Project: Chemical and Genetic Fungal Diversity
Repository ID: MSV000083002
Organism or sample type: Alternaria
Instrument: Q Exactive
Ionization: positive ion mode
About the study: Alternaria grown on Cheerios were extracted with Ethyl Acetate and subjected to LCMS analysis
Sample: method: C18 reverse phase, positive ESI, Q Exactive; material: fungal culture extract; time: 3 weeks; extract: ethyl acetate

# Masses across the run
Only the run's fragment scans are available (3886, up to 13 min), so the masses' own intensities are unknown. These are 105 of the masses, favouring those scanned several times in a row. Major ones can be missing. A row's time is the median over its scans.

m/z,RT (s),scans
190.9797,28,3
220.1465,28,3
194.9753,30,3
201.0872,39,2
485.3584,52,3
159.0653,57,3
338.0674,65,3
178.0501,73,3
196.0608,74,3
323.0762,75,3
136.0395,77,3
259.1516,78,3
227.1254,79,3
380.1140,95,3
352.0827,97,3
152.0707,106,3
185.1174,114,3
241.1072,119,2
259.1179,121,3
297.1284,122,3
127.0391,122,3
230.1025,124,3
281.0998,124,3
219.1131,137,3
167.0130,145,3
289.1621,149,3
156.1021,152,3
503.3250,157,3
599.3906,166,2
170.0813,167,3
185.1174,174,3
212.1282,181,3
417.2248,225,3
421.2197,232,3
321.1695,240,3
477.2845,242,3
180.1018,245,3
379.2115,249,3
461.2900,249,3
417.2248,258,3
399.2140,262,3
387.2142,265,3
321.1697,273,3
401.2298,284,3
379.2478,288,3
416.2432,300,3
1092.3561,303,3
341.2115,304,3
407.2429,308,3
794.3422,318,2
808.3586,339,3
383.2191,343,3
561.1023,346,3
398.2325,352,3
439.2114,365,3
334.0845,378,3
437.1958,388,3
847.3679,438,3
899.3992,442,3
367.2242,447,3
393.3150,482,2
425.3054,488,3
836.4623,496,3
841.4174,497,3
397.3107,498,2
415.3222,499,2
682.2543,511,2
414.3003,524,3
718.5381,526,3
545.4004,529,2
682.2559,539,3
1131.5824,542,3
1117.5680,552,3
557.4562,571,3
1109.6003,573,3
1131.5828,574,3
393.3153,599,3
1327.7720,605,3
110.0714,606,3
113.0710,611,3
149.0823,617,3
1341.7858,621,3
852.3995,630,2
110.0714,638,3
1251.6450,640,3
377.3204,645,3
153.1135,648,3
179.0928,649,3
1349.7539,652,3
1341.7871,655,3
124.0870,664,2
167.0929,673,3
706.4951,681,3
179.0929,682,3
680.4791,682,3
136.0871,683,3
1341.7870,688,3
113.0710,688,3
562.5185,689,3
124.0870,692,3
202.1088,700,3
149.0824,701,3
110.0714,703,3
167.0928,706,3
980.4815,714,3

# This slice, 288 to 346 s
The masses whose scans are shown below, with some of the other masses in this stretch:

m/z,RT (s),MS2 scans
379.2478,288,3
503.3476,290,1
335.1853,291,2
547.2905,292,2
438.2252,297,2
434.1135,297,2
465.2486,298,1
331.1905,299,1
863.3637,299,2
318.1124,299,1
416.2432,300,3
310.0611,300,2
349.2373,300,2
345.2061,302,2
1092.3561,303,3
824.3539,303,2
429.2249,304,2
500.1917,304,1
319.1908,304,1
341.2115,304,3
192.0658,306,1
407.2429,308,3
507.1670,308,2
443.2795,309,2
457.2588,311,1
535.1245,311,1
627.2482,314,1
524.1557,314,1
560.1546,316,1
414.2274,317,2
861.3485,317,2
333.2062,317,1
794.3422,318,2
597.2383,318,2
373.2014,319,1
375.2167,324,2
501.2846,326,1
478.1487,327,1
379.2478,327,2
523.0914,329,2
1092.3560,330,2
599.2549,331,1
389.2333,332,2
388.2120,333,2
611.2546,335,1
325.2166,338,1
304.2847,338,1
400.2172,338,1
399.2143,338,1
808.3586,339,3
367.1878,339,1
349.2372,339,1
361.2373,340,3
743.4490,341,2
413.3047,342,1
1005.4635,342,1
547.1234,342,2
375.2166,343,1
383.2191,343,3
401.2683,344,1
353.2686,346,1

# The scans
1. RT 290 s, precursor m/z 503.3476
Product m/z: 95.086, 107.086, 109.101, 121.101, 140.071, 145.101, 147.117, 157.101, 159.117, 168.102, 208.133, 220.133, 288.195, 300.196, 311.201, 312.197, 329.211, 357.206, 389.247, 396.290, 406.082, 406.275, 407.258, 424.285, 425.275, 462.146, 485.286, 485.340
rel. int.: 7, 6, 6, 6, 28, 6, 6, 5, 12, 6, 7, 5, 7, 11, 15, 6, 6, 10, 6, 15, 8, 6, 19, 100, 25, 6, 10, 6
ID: Composition C29H47N2O5+; not identified further.
Peaks:
  m/z 424.285 C27H38NO3+
  m/z 407.258 C27H35O3+
  m/z 406.275 C27H36NO2+
  m/z 396.290 C26H38NO2+ (C3H9NO3 lost)
  m/z 389.247 C27H33O2+
  m/z 357.206 C22H29O4+ (C7H18N2O lost)
  m/z 329.211 C21H29O3+ (C8H18N2O2 lost)
  m/z 312.197 C20H26NO2+ (C9H21NO3 lost)
  m/z 311.201 C21H27O2+ (C8H20N2O3 lost)
  m/z 300.196 C19H26NO2+
  m/z 288.195 C18H26NO2+
  m/z 220.133 C13H18NO2+
  m/z 208.133 C12H18NO2+
  m/z 168.102 C9H14NO2+
  m/z 159.117 C12H15+
  m/z 157.101 C12H13+
  m/z 147.117 C11H15+
  m/z 145.101 C11H13+
  m/z 140.071 C7H10NO2+
  m/z 121.101 C9H13+
  m/z 109.101 C8H13+
  m/z 107.086 C8H11+
  m/z 95.086 C7H11+

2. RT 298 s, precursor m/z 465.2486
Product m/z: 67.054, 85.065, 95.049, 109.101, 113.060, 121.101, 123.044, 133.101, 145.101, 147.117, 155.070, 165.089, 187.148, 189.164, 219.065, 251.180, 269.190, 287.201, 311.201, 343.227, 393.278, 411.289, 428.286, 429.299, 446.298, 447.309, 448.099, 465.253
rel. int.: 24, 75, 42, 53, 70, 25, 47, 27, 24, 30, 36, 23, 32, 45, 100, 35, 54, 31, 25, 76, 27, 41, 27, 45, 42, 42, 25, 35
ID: Ion formula probably C25H37O8+.
Peaks:
  m/z 465.253 precursor
  m/z 343.227 C22H31O3+ (C3H6O5 lost)
  m/z 311.201 C21H27O2+ (C4H10O6 lost)
  m/z 287.201 C19H27O2+ (C6H10O6 lost)
  m/z 269.190 C19H25O+ (C6H12O7 lost)
  m/z 251.180 C19H23+
  m/z 219.065 C12H11O4+
  m/z 189.164 C14H21+
  m/z 187.148 C14H19+
  m/z 155.070 C8H11O3+
  m/z 147.117 C11H15+
  m/z 145.101 C11H13+
  m/z 133.101 C10H13+
  m/z 123.044 C7H7O2+
  m/z 121.101 C9H13+
  m/z 113.060 C6H9O2+
  m/z 109.101 C8H13+
  m/z 95.049 C6H7O+
  m/z 85.065 C5H9O+
  m/z 67.054 C5H7+

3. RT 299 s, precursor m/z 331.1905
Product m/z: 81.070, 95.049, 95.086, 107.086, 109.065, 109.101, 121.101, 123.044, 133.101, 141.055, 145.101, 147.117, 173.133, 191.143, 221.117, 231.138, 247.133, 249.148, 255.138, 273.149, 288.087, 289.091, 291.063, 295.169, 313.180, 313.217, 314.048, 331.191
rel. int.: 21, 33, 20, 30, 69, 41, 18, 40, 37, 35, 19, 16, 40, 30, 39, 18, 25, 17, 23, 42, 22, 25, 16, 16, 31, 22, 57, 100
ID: Composition C20H27O4+; not identified further.
Peaks:
  m/z 331.191 precursor
  m/z 313.180 C20H25O3+ (H2O lost)
  m/z 295.169 C20H23O2+ (2 H2O lost)
  m/z 273.149 C17H21O3+ (C3H6O lost)
  m/z 255.138 C17H19O2+ (C3H8O2 lost)
  m/z 247.133 C15H19O3+ (C5H8O lost)
  m/z 231.138 C15H19O2+ (C5H8O2 lost)
  m/z 221.117 C13H17O3+ (C7H10O lost)
  m/z 191.143 C13H19O+ (C7H8O3 lost)
  m/z 173.133 C13H17+ (C7H10O4 lost)
  m/z 147.117 C11H15+ (C9H12O4 lost)
  m/z 145.101 C11H13+ (C9H14O4 lost)
  m/z 141.055 C7H9O3+ (C13H18O lost)
  m/z 133.101 C10H13+ (C10H14O4 lost)
  m/z 123.044 C7H7O2+
  m/z 121.101 C9H13+
  m/z 109.101 C8H13+
  m/z 109.065 C7H9O+
  m/z 107.086 C8H11+
  m/z 95.086 C7H11+
  m/z 95.049 C6H7O+
  m/z 81.070 C6H9+

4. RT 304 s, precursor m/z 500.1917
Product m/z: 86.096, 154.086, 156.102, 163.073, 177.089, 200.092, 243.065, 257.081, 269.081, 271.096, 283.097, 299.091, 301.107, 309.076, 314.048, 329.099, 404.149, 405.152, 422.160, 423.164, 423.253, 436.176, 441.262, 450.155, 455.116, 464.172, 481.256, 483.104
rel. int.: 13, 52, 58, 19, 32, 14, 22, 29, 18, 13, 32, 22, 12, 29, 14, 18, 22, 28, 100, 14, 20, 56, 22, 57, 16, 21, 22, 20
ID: Composition C26H30NO9+; not identified further.
Peaks:
  m/z 464.172 C26H26NO7+ (2 H2O lost)
  m/z 450.155 C25H24NO7+
  m/z 436.176 C25H26NO6+ (CH2O2 + H2O lost)
  m/z 422.160 C24H24NO6+ (C2H6O3 lost)
  m/z 404.149 C24H22NO5+
  m/z 309.076 C18H13O5+ (C8H17NO4 lost)
  m/z 301.107 C17H17O5+ (C9H13NO4 lost)
  m/z 299.091 C17H15O5+
  m/z 283.097 C17H15O4+
  m/z 271.096 C16H15O4+
  m/z 269.081 C16H13O4+
  m/z 257.081 C15H13O4+
  m/z 243.065 C14H11O4+
  m/z 200.092 C9H14NO4+
  m/z 156.102 C8H14NO2+
  m/z 154.086 C8H12NO2+
  m/z 86.096 C5H12N+

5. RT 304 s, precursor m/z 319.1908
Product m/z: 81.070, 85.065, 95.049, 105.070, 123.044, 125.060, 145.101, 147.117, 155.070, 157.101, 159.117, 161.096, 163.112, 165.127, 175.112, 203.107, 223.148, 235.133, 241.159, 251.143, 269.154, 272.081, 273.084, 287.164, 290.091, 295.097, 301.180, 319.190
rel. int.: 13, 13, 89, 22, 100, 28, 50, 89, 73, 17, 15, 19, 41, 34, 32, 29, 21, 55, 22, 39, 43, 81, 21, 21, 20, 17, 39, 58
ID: Composition C19H27O4+; not identified further.
Peaks:
  m/z 319.190 precursor
  m/z 301.180 C19H25O3+ (H2O lost)
  m/z 287.164 C18H23O3+ (CH4O lost)
  m/z 269.154 C18H21O2+
  m/z 251.143 C18H19O+
  m/z 241.159 C17H21O+ (C2H6O3 lost)
  m/z 235.133 C14H19O3+ (C5H8O lost)
  m/z 223.148 C17H19+
  m/z 203.107 C13H15O2+ (C6H12O2 lost)
  m/z 175.112 C12H15O+ (C7H12O3 lost)
  m/z 165.127 C11H17O+ (C8H10O3 lost)
  m/z 163.112 C11H15O+ (C8H12O3 lost)
  m/z 161.096 C11H13O+ (C8H14O3 lost)
  m/z 159.117 C12H15+ (C7H12O4 lost)
  m/z 157.101 C12H13+ (C7H14O4 lost)
  m/z 155.070 C8H11O3+ (C11H16O lost)
  m/z 147.117 C11H15+ (C8H12O4 lost)
  m/z 145.101 C11H13+ (C8H14O4 lost)
  m/z 125.060 C7H9O2+ (C12H18O2 lost)
  m/z 123.044 C7H7O2+ (C12H20O2 lost)
  m/z 105.070 C8H9+
  m/z 95.049 C6H7O+
  m/z 85.065 C5H9O+
  m/z 81.070 C6H9+

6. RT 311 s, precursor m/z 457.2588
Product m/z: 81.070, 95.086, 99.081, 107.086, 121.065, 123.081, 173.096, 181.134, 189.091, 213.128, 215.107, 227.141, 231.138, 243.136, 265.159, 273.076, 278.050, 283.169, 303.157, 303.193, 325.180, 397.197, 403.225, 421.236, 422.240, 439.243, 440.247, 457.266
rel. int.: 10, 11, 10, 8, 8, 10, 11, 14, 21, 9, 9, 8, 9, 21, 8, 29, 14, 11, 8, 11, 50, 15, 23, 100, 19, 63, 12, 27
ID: Composition C27H37O6+; not identified further.
Peaks:
  m/z 421.236 C27H33O4+ (2 H2O lost)
  m/z 325.180 C21H25O3+ (C6H12O3 lost)
  m/z 283.169 C19H23O2+ (C8H14O4 lost)
  m/z 273.076 C15H13O5+ (C12H24O lost)
  m/z 265.159 C19H21O+ (C8H16O5 lost)
  m/z 231.138 C15H19O2+
  m/z 215.107 C14H15O2+
  m/z 213.128 C15H17O+
  m/z 189.091 C12H13O2+
  m/z 173.096 C12H13O+
  m/z 123.081 C8H11O+
  m/z 121.065 C8H9O+
  m/z 107.086 C8H11+
  m/z 99.081 C6H11O+
  m/z 95.086 C7H11+
  m/z 81.070 C6H9+

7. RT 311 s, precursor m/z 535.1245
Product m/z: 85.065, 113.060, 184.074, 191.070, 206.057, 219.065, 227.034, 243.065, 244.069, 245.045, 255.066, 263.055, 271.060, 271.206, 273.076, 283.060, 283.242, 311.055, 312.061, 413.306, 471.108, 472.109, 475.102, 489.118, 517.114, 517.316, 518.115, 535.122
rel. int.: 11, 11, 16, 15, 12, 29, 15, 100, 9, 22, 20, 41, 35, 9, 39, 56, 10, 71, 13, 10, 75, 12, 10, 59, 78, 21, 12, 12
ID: Ion C28H23O11+, likely [M+H]+ of C28H22O11; structure open.
Peaks:
  m/z 535.122 precursor
  m/z 517.114 C28H21O10+ (H2O lost)
  m/z 489.118 C27H21O9+ (CH2O2 lost)
  m/z 475.102 C26H19O9+ (C2H4O2 lost)
  m/z 471.108 C27H19O8+ (CH2O2 + H2O lost)
  m/z 311.055 C17H11O6+
  m/z 283.060 C16H11O5+
  m/z 273.076 C15H13O5+
  m/z 271.060 C15H11O5+
  m/z 263.055 C13H11O6+
  m/z 255.066 C15H11O4+
  m/z 245.045 C13H9O5+
  m/z 243.065 C14H11O4+
  m/z 227.034 C13H7O4+
  m/z 219.065 C12H11O4+
  m/z 206.057 C11H10O4+•
  m/z 191.070 C11H11O3+
  m/z 113.060 C6H9O2+
  m/z 85.065 C5H9O+
Structure candidates for C28H22O11 [M+H]+, most likely first:
  ustilaginoidin I, Cc1cc(=O)c2c(O)c3c(cc2o1)C(c1c(O)cc(O)c2c(O)c4c(cc12)OC(CO)CC4=O)C(O)=CC3O: 0.19
  not listed: 0.81

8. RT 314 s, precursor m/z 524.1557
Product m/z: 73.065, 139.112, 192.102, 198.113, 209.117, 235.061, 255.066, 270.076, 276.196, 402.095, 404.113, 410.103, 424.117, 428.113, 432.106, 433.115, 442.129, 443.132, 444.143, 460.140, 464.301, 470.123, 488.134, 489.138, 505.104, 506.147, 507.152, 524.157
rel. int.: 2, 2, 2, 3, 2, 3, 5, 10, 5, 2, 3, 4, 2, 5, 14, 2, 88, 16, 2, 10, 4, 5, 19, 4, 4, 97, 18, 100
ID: Ion formula probably C27H26NO10+.

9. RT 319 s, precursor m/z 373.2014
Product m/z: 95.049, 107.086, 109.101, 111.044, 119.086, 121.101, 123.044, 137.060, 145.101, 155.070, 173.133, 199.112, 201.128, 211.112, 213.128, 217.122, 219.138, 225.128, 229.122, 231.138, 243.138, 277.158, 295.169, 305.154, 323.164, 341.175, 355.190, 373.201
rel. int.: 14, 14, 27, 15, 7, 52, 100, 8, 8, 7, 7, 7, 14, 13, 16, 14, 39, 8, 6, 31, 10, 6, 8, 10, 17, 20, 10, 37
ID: Composition C22H29O5+; not identified further. Class: Prenol lipids.
Peaks:
  m/z 373.201 precursor
  m/z 355.190 C22H27O4+ (H2O lost)
  m/z 341.175 C21H25O4+ (CH4O lost)
  m/z 323.164 C21H23O3+
  m/z 305.154 C21H21O2+
  m/z 295.169 C20H23O2+ (C2H6O3 lost)
  m/z 277.158 C20H21O+
  m/z 243.138 C16H19O2+ (C6H10O3 lost)
  m/z 231.138 C15H19O2+ (C7H10O3 lost)
  m/z 229.122 C15H17O2+ (C7H12O3 lost)
  m/z 225.128 C16H17O+ (C6H12O4 lost)
  m/z 219.138 C14H19O2+ (C8H10O3 lost)
  m/z 217.122 C14H17O2+ (C8H12O3 lost)
  m/z 213.128 C15H17O+ (C7H12O4 lost)
  m/z 211.112 C15H15O+ (C7H14O4 lost)
  m/z 201.128 C14H17O+ (C8H12O4 lost)
  m/z 199.112 C14H15O+ (C8H14O4 lost)
  m/z 173.133 C13H17+
  m/z 155.070 C8H11O3+
  m/z 145.101 C11H13+
  m/z 137.060 C8H9O2+
  m/z 123.044 C7H7O2+
  m/z 121.101 C9H13+
  m/z 119.086 C9H11+
  m/z 111.044 C6H7O2+
  m/z 109.101 C8H13+
  m/z 107.086 C8H11+
  m/z 95.049 C6H7O+

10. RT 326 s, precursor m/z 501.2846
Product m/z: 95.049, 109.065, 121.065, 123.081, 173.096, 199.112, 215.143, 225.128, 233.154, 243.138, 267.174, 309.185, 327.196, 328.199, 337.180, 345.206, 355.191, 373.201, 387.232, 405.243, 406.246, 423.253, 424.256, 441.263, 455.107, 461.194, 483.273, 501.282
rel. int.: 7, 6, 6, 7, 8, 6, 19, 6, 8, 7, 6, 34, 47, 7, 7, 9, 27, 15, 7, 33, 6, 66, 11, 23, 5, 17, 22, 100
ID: Composition C29H41O7+; not identified further.
Peaks:
  m/z 501.282 precursor
  m/z 483.273 C29H39O6+ (H2O lost)
  m/z 441.263 C27H37O5+ (C2H4O2 lost)
  m/z 423.253 C27H35O4+ (C2H6O3 lost)
  m/z 405.243 C27H33O3+
  m/z 387.232 C27H31O2+
  m/z 373.201 C22H29O5+ (C7H12O2 lost)
  m/z 355.191 C22H27O4+ (C7H14O3 lost)
  m/z 345.206 C21H29O4+ (C8H12O3 lost)
  m/z 337.180 C22H25O3+ (C7H16O4 lost)
  m/z 327.196 C21H27O3+ (C8H14O4 lost)
  m/z 309.185 C21H25O2+ (C8H16O5 lost)
  m/z 267.174 C19H23O+
  m/z 243.138 C16H19O2+
  m/z 233.154 C15H21O2+
  m/z 225.128 C16H17O+
  m/z 215.143 C15H19O+
  m/z 199.112 C14H15O+
  m/z 173.096 C12H13O+
  m/z 123.081 C8H11O+
  m/z 121.065 C8H9O+
  m/z 109.065 C7H9O+
  m/z 95.049 C6H7O+

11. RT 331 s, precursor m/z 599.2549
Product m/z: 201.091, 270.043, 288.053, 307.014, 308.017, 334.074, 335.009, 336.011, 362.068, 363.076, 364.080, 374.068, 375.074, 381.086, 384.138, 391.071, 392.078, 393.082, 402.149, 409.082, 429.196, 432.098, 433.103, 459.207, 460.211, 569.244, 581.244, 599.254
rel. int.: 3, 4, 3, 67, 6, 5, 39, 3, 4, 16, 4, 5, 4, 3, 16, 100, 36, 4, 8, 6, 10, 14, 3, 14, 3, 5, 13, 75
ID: Formula only (level 4): C28H32F2N8O5, [M+H]+.
Peaks:
  m/z 599.254 precursor
  m/z 581.244 C28H31F2N8O4+ (H2O lost)
  m/z 569.244 C27H31F2N8O4+ (CH2O lost)
  m/z 432.098 C18H14F2N6O5+•
  m/z 391.071 C14H9F2N8O4+
  m/z 384.138 C18H16F2N7O+
  m/z 362.068 C18H9FN5O3+

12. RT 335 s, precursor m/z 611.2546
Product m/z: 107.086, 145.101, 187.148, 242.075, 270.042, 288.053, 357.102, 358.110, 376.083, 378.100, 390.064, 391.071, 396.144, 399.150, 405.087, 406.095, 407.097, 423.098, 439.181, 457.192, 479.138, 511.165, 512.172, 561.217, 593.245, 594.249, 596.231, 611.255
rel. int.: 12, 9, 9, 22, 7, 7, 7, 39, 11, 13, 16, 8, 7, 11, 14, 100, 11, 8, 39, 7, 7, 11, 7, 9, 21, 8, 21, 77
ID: The ion is best explained as C29H33F2N8O5+.
Peaks:
  m/z 611.255 precursor
  m/z 596.231 C28H30F2N8O5+•
  m/z 593.245 C29H31F2N8O4+ (H2O lost)
  m/z 561.217 C28H27F2N8O3+
  m/z 511.165 C23H21F2N8O4+ (C6H12O lost)
  m/z 479.138 C22H17F2N8O3+ (C7H16O2 lost)
  m/z 423.098 C15H13F2N8O5+ (C14H20 lost)
  m/z 396.144 C15H19FN7O5+
  m/z 378.100 C19H13FN5O3+
  m/z 376.083 C19H11FN5O3+
  m/z 187.148 C14H19+
  m/z 145.101 C11H13+
  m/z 107.086 C8H11+

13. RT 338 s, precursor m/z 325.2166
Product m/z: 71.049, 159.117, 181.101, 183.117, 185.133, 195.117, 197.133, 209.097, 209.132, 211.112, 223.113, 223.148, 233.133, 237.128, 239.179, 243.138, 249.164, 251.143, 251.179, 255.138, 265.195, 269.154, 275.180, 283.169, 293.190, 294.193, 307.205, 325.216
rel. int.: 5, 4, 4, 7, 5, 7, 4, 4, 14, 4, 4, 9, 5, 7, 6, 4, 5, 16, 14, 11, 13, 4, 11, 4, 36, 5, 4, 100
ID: Composition C22H29O2+; not identified further.
Peaks:
  m/z 325.216 precursor
  m/z 307.205 C22H27O+ (H2O lost)
  m/z 293.190 C21H25O+ (CH4O lost)
  m/z 283.169 C19H23O2+ (C3H6 lost)
  m/z 275.180 C21H23+
  m/z 269.154 C18H21O2+ (C4H8 lost)
  m/z 265.195 C20H25+ (C2H4O2 lost)
  m/z 255.138 C17H19O2+ (C5H10 lost)
  m/z 251.179 C19H23+ (C3H6O2 lost)
  m/z 251.143 C18H19O+ (C4H10O lost)
  m/z 249.164 C19H21+ (C3H8O2 lost)
  m/z 243.138 C16H19O2+ (C6H10 lost)
  m/z 239.179 C18H23+ (C4H6O2 lost)
  m/z 237.128 C17H17O+ (C5H12O lost)
  m/z 223.148 C17H19+ (C5H10O2 lost)
  m/z 223.113 C16H15O+ (C6H14O lost)
  m/z 211.112 C15H15O+ (C7H14O lost)
  m/z 209.132 C16H17+ (C6H12O2 lost)
  m/z 209.097 C15H13O+ (C7H16O lost)
  m/z 197.133 C15H17+ (C7H12O2 lost)
  m/z 195.117 C15H15+ (C7H14O2 lost)
  m/z 185.133 C14H17+ (C8H12O2 lost)
  m/z 183.117 C14H15+ (C8H14O2 lost)
  m/z 181.101 C14H13+ (C8H16O2 lost)
  m/z 159.117 C12H15+ (C10H14O2 lost)
  m/z 71.049 C4H7O+

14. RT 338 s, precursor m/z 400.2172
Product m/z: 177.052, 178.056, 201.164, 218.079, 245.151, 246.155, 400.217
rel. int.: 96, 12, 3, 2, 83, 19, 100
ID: Ion formula probably C22H32NaO5+. The selected precursor is its M+1 isotope peak.

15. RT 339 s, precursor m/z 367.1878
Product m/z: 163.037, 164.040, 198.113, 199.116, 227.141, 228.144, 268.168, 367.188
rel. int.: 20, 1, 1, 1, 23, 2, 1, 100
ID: Ion C21H28NaO4+, likely [M+Na]+ of C21H28O4; structure open.
Peaks:
  m/z 367.188 precursor
  m/z 227.141 C14H20NaO+ (C7H8O3 lost)
  m/z 163.037 C7H8NaO3+
Structure candidates for C21H28O4 [M+Na]+, most likely first:
  CC1CC(=O)C2=C(O1)OC1(C)CCC3C(C)(C)C=CC(=O)C3(C)C1C2: 0.16
  CC1CC2=C(CC3C(C)(CCC4C(C)(C)C=CC(=O)C43C)O2)C(=O)O1: 0.09
  CC(C=O)=CCCC(C)C1=CCC2(C)OC3=C(CC12)C(=O)CCC3O: 0.05
  not listed: 0.70

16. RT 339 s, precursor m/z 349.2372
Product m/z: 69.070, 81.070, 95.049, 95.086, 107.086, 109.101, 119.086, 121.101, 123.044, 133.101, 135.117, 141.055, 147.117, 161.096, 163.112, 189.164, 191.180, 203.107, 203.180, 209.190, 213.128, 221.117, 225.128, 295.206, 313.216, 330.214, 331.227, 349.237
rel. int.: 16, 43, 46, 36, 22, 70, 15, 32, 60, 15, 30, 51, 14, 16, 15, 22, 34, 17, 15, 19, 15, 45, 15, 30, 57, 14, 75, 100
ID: Ion C21H33O4+, likely [M+H]+ of C21H32O4; structure open.
Peaks:
  m/z 349.237 precursor
  m/z 331.227 C21H31O3+ (H2O lost)
  m/z 313.216 C21H29O2+ (2 H2O lost)
  m/z 295.206 C21H27O+ (3 H2O lost)
  m/z 221.117 C13H17O3+ (C8H16O lost)
  m/z 209.190 C14H25O+ (C7H8O3 lost)
  m/z 203.180 C15H23+ (C6H10O4 lost)
  m/z 203.107 C13H15O2+ (C8H18O2 lost)
  m/z 191.180 C14H23+ (C7H10O4 lost)
  m/z 189.164 C14H21+ (C7H12O4 lost)
  m/z 163.112 C11H15O+ (C10H18O3 lost)
  m/z 161.096 C11H13O+ (C10H20O3 lost)
  m/z 147.117 C11H15+
  m/z 141.055 C7H9O3+
  m/z 135.117 C10H15+
  m/z 133.101 C10H13+
  m/z 123.044 C7H7O2+
  m/z 121.101 C9H13+
  m/z 119.086 C9H11+
  m/z 109.101 C8H13+
  m/z 107.086 C8H11+
  m/z 95.086 C7H11+
  m/z 95.049 C6H7O+
  m/z 81.070 C6H9+
  m/z 69.070 C5H9+

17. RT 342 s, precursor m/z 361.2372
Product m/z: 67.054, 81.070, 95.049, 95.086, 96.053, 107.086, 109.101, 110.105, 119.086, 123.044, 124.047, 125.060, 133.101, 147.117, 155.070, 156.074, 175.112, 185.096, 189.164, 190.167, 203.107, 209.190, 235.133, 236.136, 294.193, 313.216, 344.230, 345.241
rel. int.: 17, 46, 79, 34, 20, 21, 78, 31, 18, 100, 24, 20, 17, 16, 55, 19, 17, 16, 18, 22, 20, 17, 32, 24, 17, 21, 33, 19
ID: Ion C22H33O4+, likely [M+H]+ of C22H32O4; structure open. Class: Prenol lipids.
Peaks:
  m/z 313.216 C21H29O2+ (CH4O2 lost)
  m/z 235.133 C14H19O3+ (C8H14O lost)
  m/z 209.190 C14H25O+ (C8H8O3 lost)
  m/z 203.107 C13H15O2+ (C9H18O2 lost)
  m/z 189.164 C14H21+ (C8H12O4 lost)
  m/z 185.096 C13H13O+ (C9H20O3 lost)
  m/z 175.112 C12H15O+ (C10H18O3 lost)
  m/z 155.070 C8H11O3+
  m/z 147.117 C11H15+
  m/z 133.101 C10H13+
  m/z 125.060 C7H9O2+
  m/z 123.044 C7H7O2+
  m/z 119.086 C9H11+
  m/z 109.101 C8H13+
  m/z 107.086 C8H11+
  m/z 95.086 C7H11+
  m/z 95.049 C6H7O+
  m/z 81.070 C6H9+
  m/z 67.054 C5H7+

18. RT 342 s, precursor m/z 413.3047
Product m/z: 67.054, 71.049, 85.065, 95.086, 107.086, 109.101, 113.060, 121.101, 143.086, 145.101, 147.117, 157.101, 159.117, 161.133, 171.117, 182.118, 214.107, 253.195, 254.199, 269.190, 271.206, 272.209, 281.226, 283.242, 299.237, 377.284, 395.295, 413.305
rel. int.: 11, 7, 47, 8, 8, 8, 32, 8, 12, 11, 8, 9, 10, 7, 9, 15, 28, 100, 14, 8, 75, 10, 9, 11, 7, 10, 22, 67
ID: Composition C27H41O3+; not identified further. Class: Steroids and steroid derivatives.
Peaks:
  m/z 413.305 precursor
  m/z 395.295 C27H39O2+ (H2O lost)
  m/z 377.284 C27H37O+ (2 H2O lost)
  m/z 299.237 C21H31O+ (C6H10O2 lost)
  m/z 283.242 C21H31+ (C6H10O3 lost)
  m/z 281.226 C21H29+ (C6H12O3 lost)
  m/z 271.206 C19H27O+ (C8H14O2 lost)
  m/z 269.190 C19H25O+ (C8H16O2 lost)
  m/z 253.195 C19H25+ (C8H16O3 lost)
  m/z 171.117 C13H15+
  m/z 161.133 C12H17+
  m/z 159.117 C12H15+
  m/z 157.101 C12H13+
  m/z 147.117 C11H15+
  m/z 145.101 C11H13+
  m/z 143.086 C11H11+
  m/z 121.101 C9H13+
  m/z 113.060 C6H9O2+
  m/z 109.101 C8H13+
  m/z 107.086 C8H11+
  m/z 95.086 C7H11+
  m/z 85.065 C5H9O+
  m/z 71.049 C4H7O+
  m/z 67.054 C5H7+

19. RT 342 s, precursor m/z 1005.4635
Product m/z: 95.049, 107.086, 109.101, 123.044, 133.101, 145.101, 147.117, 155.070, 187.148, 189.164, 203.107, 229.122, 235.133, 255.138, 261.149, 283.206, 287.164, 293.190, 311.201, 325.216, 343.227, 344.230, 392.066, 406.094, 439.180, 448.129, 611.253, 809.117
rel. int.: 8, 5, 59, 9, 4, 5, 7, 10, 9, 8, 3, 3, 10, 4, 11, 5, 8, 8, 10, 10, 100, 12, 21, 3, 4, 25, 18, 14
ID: By mass alone: 155.070 C8H11O3+, 147.117 C11H15+, 123.044 C7H7O2+, 109.101 C8H13+, 95.049 C6H7O+.

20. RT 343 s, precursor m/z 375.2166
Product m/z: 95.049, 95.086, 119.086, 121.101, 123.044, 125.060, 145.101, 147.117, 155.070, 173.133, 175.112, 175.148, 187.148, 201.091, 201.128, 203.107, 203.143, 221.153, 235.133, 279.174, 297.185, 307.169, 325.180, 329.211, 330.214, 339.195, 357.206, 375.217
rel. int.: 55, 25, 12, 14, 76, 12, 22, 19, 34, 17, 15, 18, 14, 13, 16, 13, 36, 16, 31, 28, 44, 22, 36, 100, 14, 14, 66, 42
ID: Composition C22H31O5+; not identified further. Class: Prenol lipids.
Peaks:
  m/z 375.217 precursor
  m/z 357.206 C22H29O4+ (H2O lost)
  m/z 339.195 C22H27O3+ (2 H2O lost)
  m/z 329.211 C21H29O3+ (CH2O2 lost)
  m/z 325.180 C21H25O3+
  m/z 307.169 C21H23O2+
  m/z 297.185 C20H25O2+ (C2H6O3 lost)
  m/z 279.174 C20H23O+
  m/z 235.133 C14H19O3+ (C8H12O2 lost)
  m/z 221.153 C14H21O2+ (C8H10O3 lost)
  m/z 203.143 C14H19O+ (C8H12O4 lost)
  m/z 203.107 C13H15O2+ (C9H16O3 lost)
  m/z 201.128 C14H17O+ (C8H14O4 lost)
  m/z 201.091 C13H13O2+ (C9H18O3 lost)
  m/z 187.148 C14H19+ (C8H12O5 lost)
  m/z 175.148 C13H19+
  m/z 175.112 C12H15O+
  m/z 173.133 C13H17+
  m/z 155.070 C8H11O3+
  m/z 147.117 C11H15+
  m/z 145.101 C11H13+
  m/z 125.060 C7H9O2+
  m/z 123.044 C7H7O2+
  m/z 121.101 C9H13+
  m/z 119.086 C9H11+
  m/z 95.086 C7H11+
  m/z 95.049 C6H7O+

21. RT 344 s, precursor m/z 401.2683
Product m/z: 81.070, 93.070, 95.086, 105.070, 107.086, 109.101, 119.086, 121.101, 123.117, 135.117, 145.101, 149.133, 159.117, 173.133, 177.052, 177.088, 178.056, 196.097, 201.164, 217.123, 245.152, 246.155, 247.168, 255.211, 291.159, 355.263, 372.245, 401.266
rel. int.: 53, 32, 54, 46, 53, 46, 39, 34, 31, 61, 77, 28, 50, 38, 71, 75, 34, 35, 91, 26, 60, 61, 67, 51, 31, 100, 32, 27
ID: Composition C25H37O4+; not identified further.
Peaks:
  m/z 401.266 precursor
  m/z 355.263 C24H35O2+ (CH2O2 lost)
  m/z 291.159 C17H23O4+ (C8H14 lost)
  m/z 255.211 C19H27+ (C6H10O4 lost)
  m/z 217.123 C14H17O2+ (C11H20O2 lost)
  m/z 201.164 C15H21+
  m/z 173.133 C13H17+
  m/z 159.117 C12H15+
  m/z 149.133 C11H17+
  m/z 145.101 C11H13+
  m/z 135.117 C10H15+
  m/z 123.117 C9H15+
  m/z 121.101 C9H13+
  m/z 119.086 C9H11+
  m/z 109.101 C8H13+
  m/z 107.086 C8H11+
  m/z 105.070 C8H9+
  m/z 95.086 C7H11+
  m/z 93.070 C7H9+
  m/z 81.070 C6H9+

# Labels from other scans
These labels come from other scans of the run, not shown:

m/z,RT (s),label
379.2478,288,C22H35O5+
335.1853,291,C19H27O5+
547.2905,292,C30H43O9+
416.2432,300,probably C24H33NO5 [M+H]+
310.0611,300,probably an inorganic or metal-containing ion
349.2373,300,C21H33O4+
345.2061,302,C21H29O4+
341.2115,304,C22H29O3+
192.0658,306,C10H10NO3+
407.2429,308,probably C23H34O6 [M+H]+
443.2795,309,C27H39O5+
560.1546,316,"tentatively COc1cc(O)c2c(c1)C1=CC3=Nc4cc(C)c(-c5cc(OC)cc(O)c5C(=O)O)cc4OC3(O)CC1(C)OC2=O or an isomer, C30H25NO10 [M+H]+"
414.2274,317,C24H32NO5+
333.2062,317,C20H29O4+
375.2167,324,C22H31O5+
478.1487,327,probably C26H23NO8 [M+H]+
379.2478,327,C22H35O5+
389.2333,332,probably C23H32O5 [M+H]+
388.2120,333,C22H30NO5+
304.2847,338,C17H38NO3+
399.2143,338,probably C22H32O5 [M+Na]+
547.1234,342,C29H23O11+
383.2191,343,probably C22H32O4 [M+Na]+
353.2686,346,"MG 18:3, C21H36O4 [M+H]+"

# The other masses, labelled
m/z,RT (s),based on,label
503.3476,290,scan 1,C29H47N2O5+
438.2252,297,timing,probably [M+Na]+ of the molecule that gives 416.2432 (C24H33NO5)
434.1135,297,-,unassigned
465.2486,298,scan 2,tentatively C25H37O8+
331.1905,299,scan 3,C20H27O4+
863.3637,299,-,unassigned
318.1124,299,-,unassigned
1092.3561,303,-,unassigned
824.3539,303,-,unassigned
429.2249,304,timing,probably [M+Na]+ of the molecule that gives 407.2429 (C23H34O6)
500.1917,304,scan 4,C26H30NO9+
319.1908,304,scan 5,C19H27O4+
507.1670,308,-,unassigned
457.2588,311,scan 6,C27H37O6+
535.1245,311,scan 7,probably C28H22O11 [M+H]+
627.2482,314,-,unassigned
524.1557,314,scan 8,tentatively C27H26NO10+
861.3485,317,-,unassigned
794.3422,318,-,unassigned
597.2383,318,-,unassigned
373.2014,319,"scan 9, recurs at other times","C22H29O5+ (perhaps background, or a peak's tail)"
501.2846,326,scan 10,C29H41O7+
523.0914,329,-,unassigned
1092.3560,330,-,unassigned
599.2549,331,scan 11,probably C28H32F2N8O5 [M+H]+
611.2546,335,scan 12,C29H33F2N8O5+
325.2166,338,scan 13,C22H29O2+
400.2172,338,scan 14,perhaps an isotope peak of C22H32NaO5+
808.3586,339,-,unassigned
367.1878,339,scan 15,probably C21H28O4 [M+Na]+
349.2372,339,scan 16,probably C21H32O4 [M+H]+
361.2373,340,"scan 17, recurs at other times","probably C22H32O4 [M+H]+ (perhaps background, or a peak's tail)"
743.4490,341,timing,probably [2M+Na]+ of the molecule that gives 383.2191 (C22H32O4)
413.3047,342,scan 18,C27H41O3+
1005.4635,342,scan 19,unassigned
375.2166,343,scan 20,C22H31O5+
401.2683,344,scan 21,C25H37O4+

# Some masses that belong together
- At 300 s, 2 masses probably come from one molecule, C24H33NO5: 416.2432 [M+H]+ and 438.2252 [M+Na]+.
- At 308 s, 2 masses probably come from one molecule, C23H34O6: 407.2429 [M+H]+ and 429.2249 [M+Na]+.
- At 343 s, 2 masses probably come from one molecule, C22H32O4: 383.2191 [M+Na]+ and 743.4490 [2M+Na]+.